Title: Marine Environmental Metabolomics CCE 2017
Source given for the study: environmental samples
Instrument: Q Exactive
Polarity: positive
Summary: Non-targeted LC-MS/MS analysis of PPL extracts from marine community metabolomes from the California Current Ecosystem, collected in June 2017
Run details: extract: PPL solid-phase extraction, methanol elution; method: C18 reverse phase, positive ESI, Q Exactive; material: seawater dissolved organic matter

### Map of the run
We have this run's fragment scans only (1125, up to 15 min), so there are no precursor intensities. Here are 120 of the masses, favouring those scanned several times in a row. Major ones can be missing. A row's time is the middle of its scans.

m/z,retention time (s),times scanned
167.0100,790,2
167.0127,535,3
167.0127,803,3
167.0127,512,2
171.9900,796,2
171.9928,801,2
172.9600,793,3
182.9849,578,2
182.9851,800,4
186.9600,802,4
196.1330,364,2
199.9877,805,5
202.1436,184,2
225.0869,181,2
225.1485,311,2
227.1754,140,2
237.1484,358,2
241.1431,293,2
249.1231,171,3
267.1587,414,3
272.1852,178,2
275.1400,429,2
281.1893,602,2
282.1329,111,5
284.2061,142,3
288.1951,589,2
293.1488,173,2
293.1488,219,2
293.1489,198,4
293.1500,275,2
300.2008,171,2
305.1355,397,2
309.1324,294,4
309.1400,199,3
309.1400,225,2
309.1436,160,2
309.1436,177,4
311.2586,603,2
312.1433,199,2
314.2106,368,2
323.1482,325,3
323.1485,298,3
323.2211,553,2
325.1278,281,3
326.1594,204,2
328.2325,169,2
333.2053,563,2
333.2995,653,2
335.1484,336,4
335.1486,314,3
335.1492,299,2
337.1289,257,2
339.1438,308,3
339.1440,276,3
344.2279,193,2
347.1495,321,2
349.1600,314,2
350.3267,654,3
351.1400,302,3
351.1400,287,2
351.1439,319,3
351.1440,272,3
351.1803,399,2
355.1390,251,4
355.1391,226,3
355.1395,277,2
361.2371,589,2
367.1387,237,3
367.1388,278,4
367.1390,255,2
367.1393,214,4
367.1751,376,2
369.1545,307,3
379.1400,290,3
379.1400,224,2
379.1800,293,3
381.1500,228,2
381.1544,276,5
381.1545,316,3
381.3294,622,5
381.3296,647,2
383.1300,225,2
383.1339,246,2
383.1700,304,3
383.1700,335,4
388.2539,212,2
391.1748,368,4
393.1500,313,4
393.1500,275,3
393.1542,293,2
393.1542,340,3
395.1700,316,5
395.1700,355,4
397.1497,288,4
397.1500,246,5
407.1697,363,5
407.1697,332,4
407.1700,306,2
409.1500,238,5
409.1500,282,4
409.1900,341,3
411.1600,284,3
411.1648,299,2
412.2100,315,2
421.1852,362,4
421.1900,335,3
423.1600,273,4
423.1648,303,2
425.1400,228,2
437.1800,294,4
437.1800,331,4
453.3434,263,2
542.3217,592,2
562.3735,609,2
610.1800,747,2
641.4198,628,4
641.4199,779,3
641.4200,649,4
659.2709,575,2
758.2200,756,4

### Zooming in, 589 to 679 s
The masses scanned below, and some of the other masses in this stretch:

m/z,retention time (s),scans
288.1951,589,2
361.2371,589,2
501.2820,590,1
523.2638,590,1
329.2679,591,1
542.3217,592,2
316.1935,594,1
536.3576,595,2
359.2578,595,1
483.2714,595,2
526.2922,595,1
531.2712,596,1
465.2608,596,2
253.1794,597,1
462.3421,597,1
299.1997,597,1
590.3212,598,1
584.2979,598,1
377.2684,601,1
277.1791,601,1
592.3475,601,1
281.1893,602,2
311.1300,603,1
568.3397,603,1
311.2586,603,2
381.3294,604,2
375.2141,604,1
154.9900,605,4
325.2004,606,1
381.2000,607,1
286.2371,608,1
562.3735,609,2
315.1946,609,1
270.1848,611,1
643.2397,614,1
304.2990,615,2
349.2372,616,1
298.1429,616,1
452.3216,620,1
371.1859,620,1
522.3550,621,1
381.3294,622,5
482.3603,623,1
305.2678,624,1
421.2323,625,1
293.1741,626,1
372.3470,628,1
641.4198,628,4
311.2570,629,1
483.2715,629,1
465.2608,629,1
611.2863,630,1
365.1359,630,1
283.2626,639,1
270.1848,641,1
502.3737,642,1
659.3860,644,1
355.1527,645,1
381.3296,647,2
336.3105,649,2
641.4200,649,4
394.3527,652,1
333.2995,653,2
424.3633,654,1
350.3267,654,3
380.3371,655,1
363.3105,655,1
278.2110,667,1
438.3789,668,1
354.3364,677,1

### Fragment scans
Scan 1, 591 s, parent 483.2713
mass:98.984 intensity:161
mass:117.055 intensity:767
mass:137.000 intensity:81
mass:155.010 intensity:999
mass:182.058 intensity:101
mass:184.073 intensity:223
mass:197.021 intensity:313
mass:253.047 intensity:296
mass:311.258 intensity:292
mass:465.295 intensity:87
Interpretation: Lipid LPG 16:1 (C22H43O9P, [M+H]+); chains and positions are not fixed. (p = 0.93).
Peak formulas, by exact mass: 311.258 C19H35O3+ | 253.047 C8H14O7P+ | 197.021 C5H10O6P+ | 182.058 C9H10O4+• | 155.010 C3H8O5P+ | 137.000 C3H6O4P+ | 117.055 C5H9O3+ | 98.984 H4O4P+

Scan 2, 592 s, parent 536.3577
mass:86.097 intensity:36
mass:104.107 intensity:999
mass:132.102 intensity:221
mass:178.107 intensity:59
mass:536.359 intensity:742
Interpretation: [M+H]+ of C30H49NO7; a weak lead is LDGCC 20:5, CCC=CCC=CCC=CCC=CCC=CCCCC(=O)OCC(O)COC(OCC[N+](C)(C)C)C(=O)[O-] or something close to it. This scan alone may not settle the call. (p = 0.68).
Peak formulas, by exact mass: 536.359 precursor | 178.107 C7H16NO4+ | 132.102 C6H14NO2+ | 104.107 C5H14NO+
Ranked candidates for C30H49NO7 [M+H]+: LDGCC 20:5, CCC=CCC=CCC=CCC=CCC=CCCCC(=O)OCC(O)COC(OCC[N+](C)(C)C)C(=O)[O-] 0.19 | not listed 0.81

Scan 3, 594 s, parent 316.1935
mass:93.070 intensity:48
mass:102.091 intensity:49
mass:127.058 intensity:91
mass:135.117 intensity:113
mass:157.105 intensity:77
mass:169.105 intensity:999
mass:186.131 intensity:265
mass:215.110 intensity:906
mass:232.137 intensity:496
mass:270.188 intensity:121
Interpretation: Likely formula C16H29NO3S ([M+H]+, ion C16H30NO3S+). (p = 0.94).
Peak formulas, by exact mass: 270.188 C15H28NOS+ (CH2O2 lost) | 232.137 C11H22NO2S+ (C5H8O lost) | 215.110 C11H19O2S+ | 186.131 C10H20NS+ | 169.105 C10H17S+ | 157.105 C9H17S+ | 135.117 C10H15+ | 127.058 C7H11S+ | 102.091 C5H12NO+ | 93.070 C7H9+

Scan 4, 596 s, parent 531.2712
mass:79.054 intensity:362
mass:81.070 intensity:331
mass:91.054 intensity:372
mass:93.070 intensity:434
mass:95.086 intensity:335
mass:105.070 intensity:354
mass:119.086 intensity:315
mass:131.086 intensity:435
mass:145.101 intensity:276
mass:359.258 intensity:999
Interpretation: A weak lead: LPG 20:5, C26H43O9P, [M+H]+. (p = 0.59).
Peak formulas, by exact mass: 359.258 C23H35O3+ | 145.101 C11H13+ | 131.086 C10H11+ | 119.086 C9H11+ | 105.070 C8H9+ | 95.086 C7H11+ | 93.070 C7H9+ | 91.054 C7H7+ | 81.070 C6H9+ | 79.054 C6H7+

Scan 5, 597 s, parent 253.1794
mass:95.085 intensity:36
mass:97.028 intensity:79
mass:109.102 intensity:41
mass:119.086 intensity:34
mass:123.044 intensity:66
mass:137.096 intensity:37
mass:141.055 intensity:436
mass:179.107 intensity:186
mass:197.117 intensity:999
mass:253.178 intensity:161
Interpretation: Likely formula C15H24O3 ([M+H]+, ion C15H25O3+). (p = 0.92).
Peak formulas, by exact mass: 253.178 precursor | 197.117 C11H17O3+ (C4H8 lost) | 179.107 C11H15O2+ (C4H10O lost) | 141.055 C7H9O3+ | 123.044 C7H7O2+ | 109.102 C8H13+ | 97.028 C5H5O2+
Ranked candidates for C15H24O3 [M+H]+: 5,7-ditert-butyl-8-oxabicyclo[3.2.1]octane-3,6-dione, CC(C)(C)C1C(=O)C2(C(C)(C)C)CC(=O)CC1O2 0.09 | CC(C)(C)CC(=O)C=CC=CC(=O)OC(C)(C)C (in silico) 0.04 | not listed 0.87

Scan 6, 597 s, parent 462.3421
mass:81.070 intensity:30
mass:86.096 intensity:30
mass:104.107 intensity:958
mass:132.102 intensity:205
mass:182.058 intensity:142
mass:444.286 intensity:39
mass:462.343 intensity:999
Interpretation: [M+H]+ of C24H47NO7; a weak lead is LDGCC 14:0, CCCCCCCCCCCCCC(=O)OCC(O)COC(OCC[N+](C)(C)C)C(=O)[O-] or something close to it. (p = 0.62).
Peak formulas, by exact mass: 462.343 precursor | 182.058 C9H10O4+• | 132.102 C6H14NO2+ | 104.107 C5H14NO+

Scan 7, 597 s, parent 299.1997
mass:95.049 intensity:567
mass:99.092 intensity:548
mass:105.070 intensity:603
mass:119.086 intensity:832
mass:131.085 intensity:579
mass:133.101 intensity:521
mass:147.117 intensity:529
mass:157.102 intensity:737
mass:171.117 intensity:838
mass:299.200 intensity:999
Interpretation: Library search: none. Formula: undetermined. Small ions: 171.117 C13H15+, 157.102 C12H13+, 147.117 C11H15+, 133.101 C10H13+, 131.085 C10H11+, 119.086 C9H11+, 105.070 C8H9+, 99.092 C5H11N2+, 95.049 C6H7O+.

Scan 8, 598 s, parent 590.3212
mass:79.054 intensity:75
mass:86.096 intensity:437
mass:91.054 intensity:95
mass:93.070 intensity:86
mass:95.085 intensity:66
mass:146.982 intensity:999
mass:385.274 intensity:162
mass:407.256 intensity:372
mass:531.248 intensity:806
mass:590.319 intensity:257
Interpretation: A weak lead: LPC 22:6, C30H50NO7P, [M+Na]+. (p = 0.60).
Peak formulas, by exact mass: 590.319 precursor | 531.248 C27H41NaO7P+ (C3H9N lost) | 385.274 C25H37O3+ | 146.982 C2H5NaO4P+ | 95.085 C7H11+ | 93.070 C7H9+ | 91.054 C7H7+ | 86.096 C5H12N+ | 79.054 C6H7+

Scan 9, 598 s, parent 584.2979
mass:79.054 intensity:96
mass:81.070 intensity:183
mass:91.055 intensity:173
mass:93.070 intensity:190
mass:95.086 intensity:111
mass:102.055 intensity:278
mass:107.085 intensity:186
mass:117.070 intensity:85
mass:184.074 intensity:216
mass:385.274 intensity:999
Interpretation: Ion formula probably C29H47NO9P+. (p = 0.82).
Peak formulas, by exact mass: 385.274 C25H37O3+ | 184.074 C5H15NO4P+ | 117.070 C9H9+ | 107.085 C8H11+ | 102.055 C4H8NO2+ | 95.086 C7H11+ | 93.070 C7H9+ | 91.055 C7H7+ | 81.070 C6H9+ | 79.054 C6H7+

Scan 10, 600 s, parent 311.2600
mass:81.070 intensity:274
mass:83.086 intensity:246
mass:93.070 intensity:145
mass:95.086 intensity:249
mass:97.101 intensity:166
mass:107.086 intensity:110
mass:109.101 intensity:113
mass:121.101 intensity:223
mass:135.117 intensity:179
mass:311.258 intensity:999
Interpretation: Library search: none. Formula: undetermined. Small ions: 135.117 C10H15+, 121.101 C9H13+, 109.101 C8H13+, 107.086 C8H11+, 97.101 C7H13+, 95.086 C7H11+, 93.070 C7H9+, 83.086 C6H11+, 81.070 C6H9+.

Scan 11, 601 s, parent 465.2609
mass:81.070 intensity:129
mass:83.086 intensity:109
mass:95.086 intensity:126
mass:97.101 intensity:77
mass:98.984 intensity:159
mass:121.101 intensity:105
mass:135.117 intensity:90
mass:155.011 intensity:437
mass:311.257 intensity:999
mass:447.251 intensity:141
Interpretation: Comes out with scan 1, and together they fit one molecule, C22H43O9P, as [M+H]+ there and [M+H-H2O]+ here. The ion is then C22H42O8P+.
Peak formulas, by exact mass: 447.251 C22H40O7P+ (H2O lost) | 311.257 C19H35O3+ | 155.011 C3H8O5P+ | 135.117 C10H15+ | 121.101 C9H13+ | 98.984 H4O4P+ | 97.101 C7H13+ | 95.086 C7H11+ | 83.086 C6H11+ | 81.070 C6H9+

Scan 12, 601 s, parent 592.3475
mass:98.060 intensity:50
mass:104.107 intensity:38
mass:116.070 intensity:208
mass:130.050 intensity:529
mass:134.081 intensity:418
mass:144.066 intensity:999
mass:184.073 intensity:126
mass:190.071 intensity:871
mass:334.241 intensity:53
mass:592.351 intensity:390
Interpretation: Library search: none. Candidate ion formulas, none certain: C32H50NO9+ 0.72. Small ions: 144.066 C6H10NO3+, 134.081 C5H12NO3+, 130.050 C5H8NO3+, 116.070 C5H10NO2+, 98.060 C5H8NO+.

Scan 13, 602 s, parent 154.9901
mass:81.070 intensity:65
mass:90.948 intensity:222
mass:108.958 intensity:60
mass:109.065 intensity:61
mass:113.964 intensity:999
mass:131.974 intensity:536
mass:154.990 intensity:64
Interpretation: Probably not a sample metabolite as such: iron adduct ion, FeC4H7N2O+. (p = 0.92)

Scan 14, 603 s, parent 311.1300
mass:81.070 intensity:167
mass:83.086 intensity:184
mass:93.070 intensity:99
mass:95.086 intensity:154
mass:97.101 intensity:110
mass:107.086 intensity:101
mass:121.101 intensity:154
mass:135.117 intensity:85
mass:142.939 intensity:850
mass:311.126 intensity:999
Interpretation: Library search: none. Formula: undetermined. Small ions: 135.117 C10H15+, 121.101 C9H13+, 107.086 C8H11+, 97.101 C7H13+, 95.086 C7H11+, 93.070 C7H9+, 83.086 C6H11+, 81.070 C6H9+.

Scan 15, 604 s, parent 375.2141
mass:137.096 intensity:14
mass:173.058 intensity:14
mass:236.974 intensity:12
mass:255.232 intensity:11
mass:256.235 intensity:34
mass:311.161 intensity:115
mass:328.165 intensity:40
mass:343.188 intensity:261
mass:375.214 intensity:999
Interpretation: Ion formula probably C20H32NaO5+. (p = 0.69).
Peak formulas, by exact mass: 375.214 precursor | 343.188 C19H28NaO4+ (CH4O lost) | 255.232 C16H31O2+ | 173.058 C9H10NaO2+ | 137.096 C9H13O+

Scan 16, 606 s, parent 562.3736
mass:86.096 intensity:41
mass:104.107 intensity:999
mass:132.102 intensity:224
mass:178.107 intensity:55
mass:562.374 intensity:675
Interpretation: [M+H]+ of C32H51NO7; a weak lead is LDGCC 22:6, CCC=CCC=CCC=CCC=CCC=CCC=CCCC(=O)OCC(O)COC(OCC[N+](C)(C)C)C(=O)[O-] or something close to it. (p = 0.66). Class: Glycerolipids.
Peak formulas, by exact mass: 562.374 precursor | 178.107 C7H16NO4+ | 132.102 C6H14NO2+ | 104.107 C5H14NO+ | 86.096 C5H12N+

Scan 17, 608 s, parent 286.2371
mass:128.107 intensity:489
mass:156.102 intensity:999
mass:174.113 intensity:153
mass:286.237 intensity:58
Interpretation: Likely formula C16H31NO3 ([M+H]+, ion C16H32NO3+). (p = 0.71).
Peak formulas, by exact mass: 286.237 precursor | 174.113 C8H16NO3+ | 156.102 C8H14NO2+ | 128.107 C7H14NO+

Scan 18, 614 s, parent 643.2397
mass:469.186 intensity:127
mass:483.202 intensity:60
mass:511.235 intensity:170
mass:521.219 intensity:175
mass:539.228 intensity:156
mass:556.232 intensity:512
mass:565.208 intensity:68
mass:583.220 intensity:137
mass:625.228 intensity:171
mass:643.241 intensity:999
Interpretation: Likely formula C34H34N4O9 ([M+H]+, ion C34H35N4O9+). (p = 0.70).
Peak formulas, by exact mass: 643.241 precursor | 625.228 C34H33N4O8+ (H2O lost) | 583.220 C32H31N4O7+ (C2H4O2 lost) | 565.208 C32H29N4O6+ (C2H6O3 lost) | 556.232 C33H34NO7+ (CHN3O2 lost) | 511.235 C30H31N4O4+

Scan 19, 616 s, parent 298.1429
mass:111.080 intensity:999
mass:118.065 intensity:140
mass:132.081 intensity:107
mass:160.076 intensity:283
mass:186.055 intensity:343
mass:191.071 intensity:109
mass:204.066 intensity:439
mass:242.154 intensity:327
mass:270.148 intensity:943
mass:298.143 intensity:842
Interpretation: Ion formula probably C18H20NO3+. (p = 0.89).
Peak formulas, by exact mass: 298.143 precursor | 270.148 C17H20NO2+ (CO lost) | 242.154 C16H20NO+ (C2O2 lost) | 204.066 C11H10NO3+ (C7H10 lost) | 191.071 C11H11O3+ | 186.055 C11H8NO2+ | 160.076 C10H10NO+ | 132.081 C9H10N+ | 118.065 C8H8N+ | 111.080 C7H11O+

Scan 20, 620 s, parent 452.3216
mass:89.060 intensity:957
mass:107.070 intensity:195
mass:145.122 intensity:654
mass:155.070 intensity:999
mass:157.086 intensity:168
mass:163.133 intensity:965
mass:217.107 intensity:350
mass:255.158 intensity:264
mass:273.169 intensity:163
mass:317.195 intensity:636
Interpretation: Likely Bis[2-(2-butoxyethoxy)ethyl] hexandioate, CCCCOCCOCCOC(=O)CCCCC(=O)OCCOCCOCCCC (C22H42O8, [M+NH4]+). (p = 0.70).
Peak formulas, by exact mass: 217.107 C10H17O5+ | 163.133 C8H19O3+ | 157.086 C8H13O3+ | 155.070 C8H11O3+ | 145.122 C8H17O2+ | 107.070 C4H11O3+ | 89.060 C4H9O2+
Ranked candidates for C22H42O8 [M+NH4]+: Bis[2-(2-butoxyethoxy)ethyl] hexandioate, CCCCOCCOCCOC(=O)CCCCC(=O)OCCOCCOCCCC 0.70 | bis[2-(2-butoxyethoxy)ethyl] 2-propylpropanedioate, CCCCOCCOCCOC(=O)C(CCC)C(=O)OCCOCCOCCCC 0.03 | not listed 0.27

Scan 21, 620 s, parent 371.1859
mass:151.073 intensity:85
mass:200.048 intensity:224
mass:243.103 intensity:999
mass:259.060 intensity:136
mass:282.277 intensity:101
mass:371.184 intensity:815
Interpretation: Ion formula probably C22H27O5+. This scan alone may not settle the call. (p = 0.74).
Peak formulas, by exact mass: 371.184 precursor | 259.060 C14H11O5+ | 243.103 C15H15O3+ | 200.048 C12H8O3+•

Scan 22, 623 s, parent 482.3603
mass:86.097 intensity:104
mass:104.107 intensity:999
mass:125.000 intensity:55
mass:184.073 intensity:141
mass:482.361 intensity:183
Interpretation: Likely the lipid LPC O-16:0 (C24H52NO6P, [M+H]+). (p = 0.84).
Peak formulas, by exact mass: 482.361 precursor | 184.073 C5H15NO4P+ | 125.000 C2H6O4P+ | 104.107 C5H14NO+ | 86.097 C5H12N+

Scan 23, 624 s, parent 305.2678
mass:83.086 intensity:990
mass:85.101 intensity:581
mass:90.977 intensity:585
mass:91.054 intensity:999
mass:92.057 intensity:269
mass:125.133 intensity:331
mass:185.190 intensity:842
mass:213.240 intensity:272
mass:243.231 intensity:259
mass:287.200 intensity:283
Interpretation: [M+H]+ of C17H36O4; a weak lead is 2-[2-(2-undecoxyethoxy)ethoxy]ethanol, CCCCCCCCCCCOCCOCCOCCO or something close to it. This scan alone may not settle the call. (p = 0.56).
Peak formulas, by exact mass: 243.231 C15H31O2+ (C2H6O2 lost) | 185.190 C12H25O+ | 125.133 C9H17+ | 91.054 C7H7+ | 85.101 C6H13+ | 83.086 C6H11+

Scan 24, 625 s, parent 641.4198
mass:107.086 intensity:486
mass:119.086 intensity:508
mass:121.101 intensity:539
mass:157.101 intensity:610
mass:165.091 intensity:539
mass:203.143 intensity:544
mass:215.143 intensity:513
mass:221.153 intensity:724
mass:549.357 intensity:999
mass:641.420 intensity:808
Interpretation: The ion is C42H57O5+. (p = 0.95). Class: Prenol lipids.
Peak formulas, by exact mass: 641.420 precursor | 549.357 C35H49O5+ (C7H8 lost) | 221.153 C14H21O2+ | 215.143 C15H19O+ | 203.143 C14H19O+ | 165.091 C10H13O2+ | 157.101 C12H13+ | 121.101 C9H13+ | 119.086 C9H11+ | 107.086 C8H11+
Ranked candidates for C42H58O6 [M+H-H2O]+: Fucoxanthin, CC(=O)OC1CC(C)(C)C(=C=CC(C)=CC=CC(C)=CC=CC=C(C)C=CC=C(C)C(=O)CC23OC2(C)CC(O)CC3(C)C)C(C)(O)C1 0.23 | not listed 0.77

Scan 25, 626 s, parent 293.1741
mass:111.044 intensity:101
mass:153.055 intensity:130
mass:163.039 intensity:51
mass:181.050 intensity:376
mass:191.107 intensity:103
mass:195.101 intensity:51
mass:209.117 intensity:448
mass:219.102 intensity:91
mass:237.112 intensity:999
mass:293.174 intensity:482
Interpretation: Likely formula C17H24O4 ([M+H]+, ion C17H25O4+). (p = 0.84).
Peak formulas, by exact mass: 293.174 precursor | 237.112 C13H17O4+ (C4H8 lost) | 219.102 C13H15O3+ (C4H10O lost) | 209.117 C12H17O3+ (C5H8O lost) | 195.101 C11H15O3+ (C6H10O lost) | 191.107 C12H15O2+ | 181.050 C9H9O4+ | 163.039 C9H7O3+ | 153.055 C8H9O3+ | 111.044 C6H7O2+

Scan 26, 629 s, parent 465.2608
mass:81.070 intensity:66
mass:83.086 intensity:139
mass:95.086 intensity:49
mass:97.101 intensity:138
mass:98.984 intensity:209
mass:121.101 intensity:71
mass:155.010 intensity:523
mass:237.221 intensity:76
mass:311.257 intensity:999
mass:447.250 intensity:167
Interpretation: Ion formula probably C22H42O8P+. (p = 0.81).
Peak formulas, by exact mass: 447.250 C22H40O7P+ (H2O lost) | 311.257 C19H35O3+ | 237.221 C16H29O+ | 155.010 C3H8O5P+ | 121.101 C9H13+ | 98.984 H4O4P+ | 97.101 C7H13+ | 95.086 C7H11+ | 83.086 C6H11+ | 81.070 C6H9+

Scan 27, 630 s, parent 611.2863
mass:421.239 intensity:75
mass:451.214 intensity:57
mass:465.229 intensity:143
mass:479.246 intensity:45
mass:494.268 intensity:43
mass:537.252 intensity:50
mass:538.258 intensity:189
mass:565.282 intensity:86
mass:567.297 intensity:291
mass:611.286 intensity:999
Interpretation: Likely formula C35H38N4O6 ([M+H]+, ion C35H39N4O6+). (p = 0.97). Class: Tetrapyrroles and derivatives.
Peak formulas, by exact mass: 611.286 precursor | 567.297 C34H39N4O4+ (CO2 lost) | 565.282 C34H37N4O4+ (CH2O2 lost) | 538.258 C34H36NO5+ (CH3N3O lost) | 537.252 C34H35NO5+• | 465.229 C29H29N4O2+ | 451.214 C28H27N4O2+ | 421.239 C28H29N4+
Ranked candidates for C35H38N4O6 [M+H]+: CCC1=C(C)C2=NC1=CC1=NC(=C(CC(=O)OC)C3=NC(=CC4=NC(=C2)C(CC)=C4C)C(C)C3CCC(=O)O)C(C(=O)O)=C1C (in silico) 0.06 | CCC1c2cc3[nH]c4c(c3C)C(=O)C(C(=O)O)c4c3nc(cc4[nH]c(cc(n2)C1C)c(C(C)=O)c4C)C(C)C3CCC(=O)OC 0.06 | not listed 0.88

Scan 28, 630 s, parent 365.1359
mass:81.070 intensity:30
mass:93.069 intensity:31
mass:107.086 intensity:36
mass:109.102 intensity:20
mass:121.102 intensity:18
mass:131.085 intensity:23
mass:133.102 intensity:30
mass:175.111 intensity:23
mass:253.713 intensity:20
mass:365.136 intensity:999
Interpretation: Ion formula probably C20H22NaO5+. (p = 0.69).
Peak formulas, by exact mass: 365.136 precursor | 175.111 C12H15O+ | 133.102 C10H13+ | 131.085 C10H11+ | 121.102 C9H13+ | 109.102 C8H13+ | 107.086 C8H11+ | 93.069 C7H9+ | 81.070 C6H9+

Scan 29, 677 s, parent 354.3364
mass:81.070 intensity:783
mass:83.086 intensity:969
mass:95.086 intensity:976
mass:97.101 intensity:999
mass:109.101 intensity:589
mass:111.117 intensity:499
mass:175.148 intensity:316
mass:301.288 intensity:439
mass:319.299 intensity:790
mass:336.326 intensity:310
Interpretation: The ion is C22H44NO2+. (p = 0.96).
Peak formulas, by exact mass: 336.326 C22H42NO+ (H2O lost) | 319.299 C22H39O+ (H2O + NH3 lost) | 301.288 C22H37+ (2 H2O + NH3 lost) | 175.148 C13H19+ | 111.117 C8H15+ | 109.101 C8H13+ | 97.101 C7H13+ | 95.086 C7H11+ | 83.086 C6H11+ | 81.070 C6H9+

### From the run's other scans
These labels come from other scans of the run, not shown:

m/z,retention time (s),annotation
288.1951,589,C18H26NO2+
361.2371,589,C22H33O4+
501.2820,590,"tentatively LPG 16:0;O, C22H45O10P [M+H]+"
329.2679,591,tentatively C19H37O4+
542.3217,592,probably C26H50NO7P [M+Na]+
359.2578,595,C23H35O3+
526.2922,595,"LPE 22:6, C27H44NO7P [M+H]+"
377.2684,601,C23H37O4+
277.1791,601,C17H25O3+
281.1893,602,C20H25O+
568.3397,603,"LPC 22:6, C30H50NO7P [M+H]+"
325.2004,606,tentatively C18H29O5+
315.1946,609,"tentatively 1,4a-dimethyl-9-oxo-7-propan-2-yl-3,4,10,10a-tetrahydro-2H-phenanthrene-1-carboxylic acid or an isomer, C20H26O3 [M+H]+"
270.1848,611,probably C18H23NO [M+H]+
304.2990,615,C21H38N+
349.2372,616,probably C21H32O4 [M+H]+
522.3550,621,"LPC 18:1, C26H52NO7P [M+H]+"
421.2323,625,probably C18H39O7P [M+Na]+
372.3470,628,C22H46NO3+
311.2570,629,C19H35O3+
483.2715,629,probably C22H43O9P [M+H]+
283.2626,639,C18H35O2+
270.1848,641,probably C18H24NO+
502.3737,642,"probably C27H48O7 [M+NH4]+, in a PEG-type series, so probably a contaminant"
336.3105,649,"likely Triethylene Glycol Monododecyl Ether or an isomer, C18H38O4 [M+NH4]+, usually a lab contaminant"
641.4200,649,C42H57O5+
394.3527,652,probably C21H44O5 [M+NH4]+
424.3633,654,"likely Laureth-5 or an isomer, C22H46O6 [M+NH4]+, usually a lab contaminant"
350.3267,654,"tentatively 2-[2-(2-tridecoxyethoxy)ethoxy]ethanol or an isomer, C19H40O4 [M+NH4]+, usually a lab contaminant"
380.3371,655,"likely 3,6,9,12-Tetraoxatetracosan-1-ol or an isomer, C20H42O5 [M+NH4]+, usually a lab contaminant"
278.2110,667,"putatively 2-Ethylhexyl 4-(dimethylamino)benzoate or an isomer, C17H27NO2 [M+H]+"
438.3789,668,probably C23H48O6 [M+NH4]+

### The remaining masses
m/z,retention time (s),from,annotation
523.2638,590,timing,probably [M+Na]+ of the molecule that gives 501.2820 (tentatively LPG 16:0;O)
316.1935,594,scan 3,probably C16H29NO3S [M+H]+
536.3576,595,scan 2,"tentatively LDGCC 20:5 or an isomer, C30H49NO7 [M+H]+"
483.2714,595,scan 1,"LPG 16:1, C22H43O9P [M+H]+"
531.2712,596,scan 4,"tentatively LPG 20:5, C26H43O9P [M+H]+"
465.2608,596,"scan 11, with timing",probably [M+H-H2O]+ of the molecule that gives 483.2714 (LPG 16:1)
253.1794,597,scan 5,probably C15H24O3 [M+H]+
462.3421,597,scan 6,"tentatively LDGCC 14:0 or an isomer, C24H47NO7 [M+H]+"
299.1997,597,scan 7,unknown
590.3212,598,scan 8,"tentatively LPC 22:6, C30H50NO7P [M+Na]+"
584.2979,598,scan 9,tentatively C29H47NO9P+
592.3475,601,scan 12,unknown
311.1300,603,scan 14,unknown
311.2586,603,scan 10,unknown
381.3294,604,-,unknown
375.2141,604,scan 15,tentatively C20H32NaO5+
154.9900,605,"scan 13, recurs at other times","probably an iron adduct ion (perhaps background, or a peak's tail)"
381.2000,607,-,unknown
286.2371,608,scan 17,probably C16H31NO3 [M+H]+
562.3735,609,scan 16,"tentatively LDGCC 22:6 or an isomer, C32H51NO7 [M+H]+"
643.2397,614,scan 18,probably C34H34N4O9 [M+H]+
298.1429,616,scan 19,tentatively C18H20NO3+
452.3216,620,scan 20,"likely Bis[2-(2-butoxyethoxy)ethyl] hexandioate, C22H42O8 [M+NH4]+, usually a lab contaminant"
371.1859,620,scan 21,tentatively C22H27O5+
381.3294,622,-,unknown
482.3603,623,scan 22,"likely LPC O-16:0, C24H52NO6P [M+H]+"
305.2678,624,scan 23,"tentatively 2-[2-(2-undecoxyethoxy)ethoxy]ethanol or an isomer, C17H36O4 [M+H]+, usually a lab contaminant"
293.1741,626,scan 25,probably C17H24O4 [M+H]+
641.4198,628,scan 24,C42H57O5+
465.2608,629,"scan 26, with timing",probably [M+H-H2O]+ of the molecule that gives 483.2715 (C22H43O9P)
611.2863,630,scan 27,probably C35H38N4O6 [M+H]+
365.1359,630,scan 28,tentatively C20H22NaO5+
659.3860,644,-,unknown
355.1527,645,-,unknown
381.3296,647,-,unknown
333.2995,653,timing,"probably [M+H]+ of the molecule that gives 350.3267 (tentatively 2-[2-(2-tridecoxyethoxy)ethoxy]ethanol or an isomer), usually a lab contaminant"
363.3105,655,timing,"probably [M+H]+ of the molecule that gives 380.3371 (likely 3,6,9,12-Tetraoxatetracosan-1-ol or an isomer), usually a lab contaminant"
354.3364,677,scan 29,C22H44NO2+

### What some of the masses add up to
- At 590 s, 2 masses probably come from one molecule, tentatively LPG 16:0;O (C22H45O10P): 501.2820 [M+H]+ and 523.2638 [M+Na]+.
- At 595 s, 2 masses probably come from one molecule, LPG 16:1 (C22H43O9P): 483.2714 [M+H]+ and 465.2608 [M+H-H2O]+.
- At 629 s, 2 masses probably come from one molecule, C22H43O9P: 483.2715 [M+H]+ and 465.2608 [M+H-H2O]+.
- At 654 s, 2 masses probably come from one molecule, tentatively 2-[2-(2-tridecoxyethoxy)ethoxy]ethanol or an isomer (C19H40O4), usually a lab contaminant: 350.3267 [M+NH4]+ and 333.2995 [M+H]+.
- At 655 s, 2 masses probably come from one molecule, likely 3,6,9,12-Tetraoxatetracosan-1-ol or an isomer (C20H42O5), usually a lab contaminant: 380.3371 [M+NH4]+ and 363.3105 [M+H]+.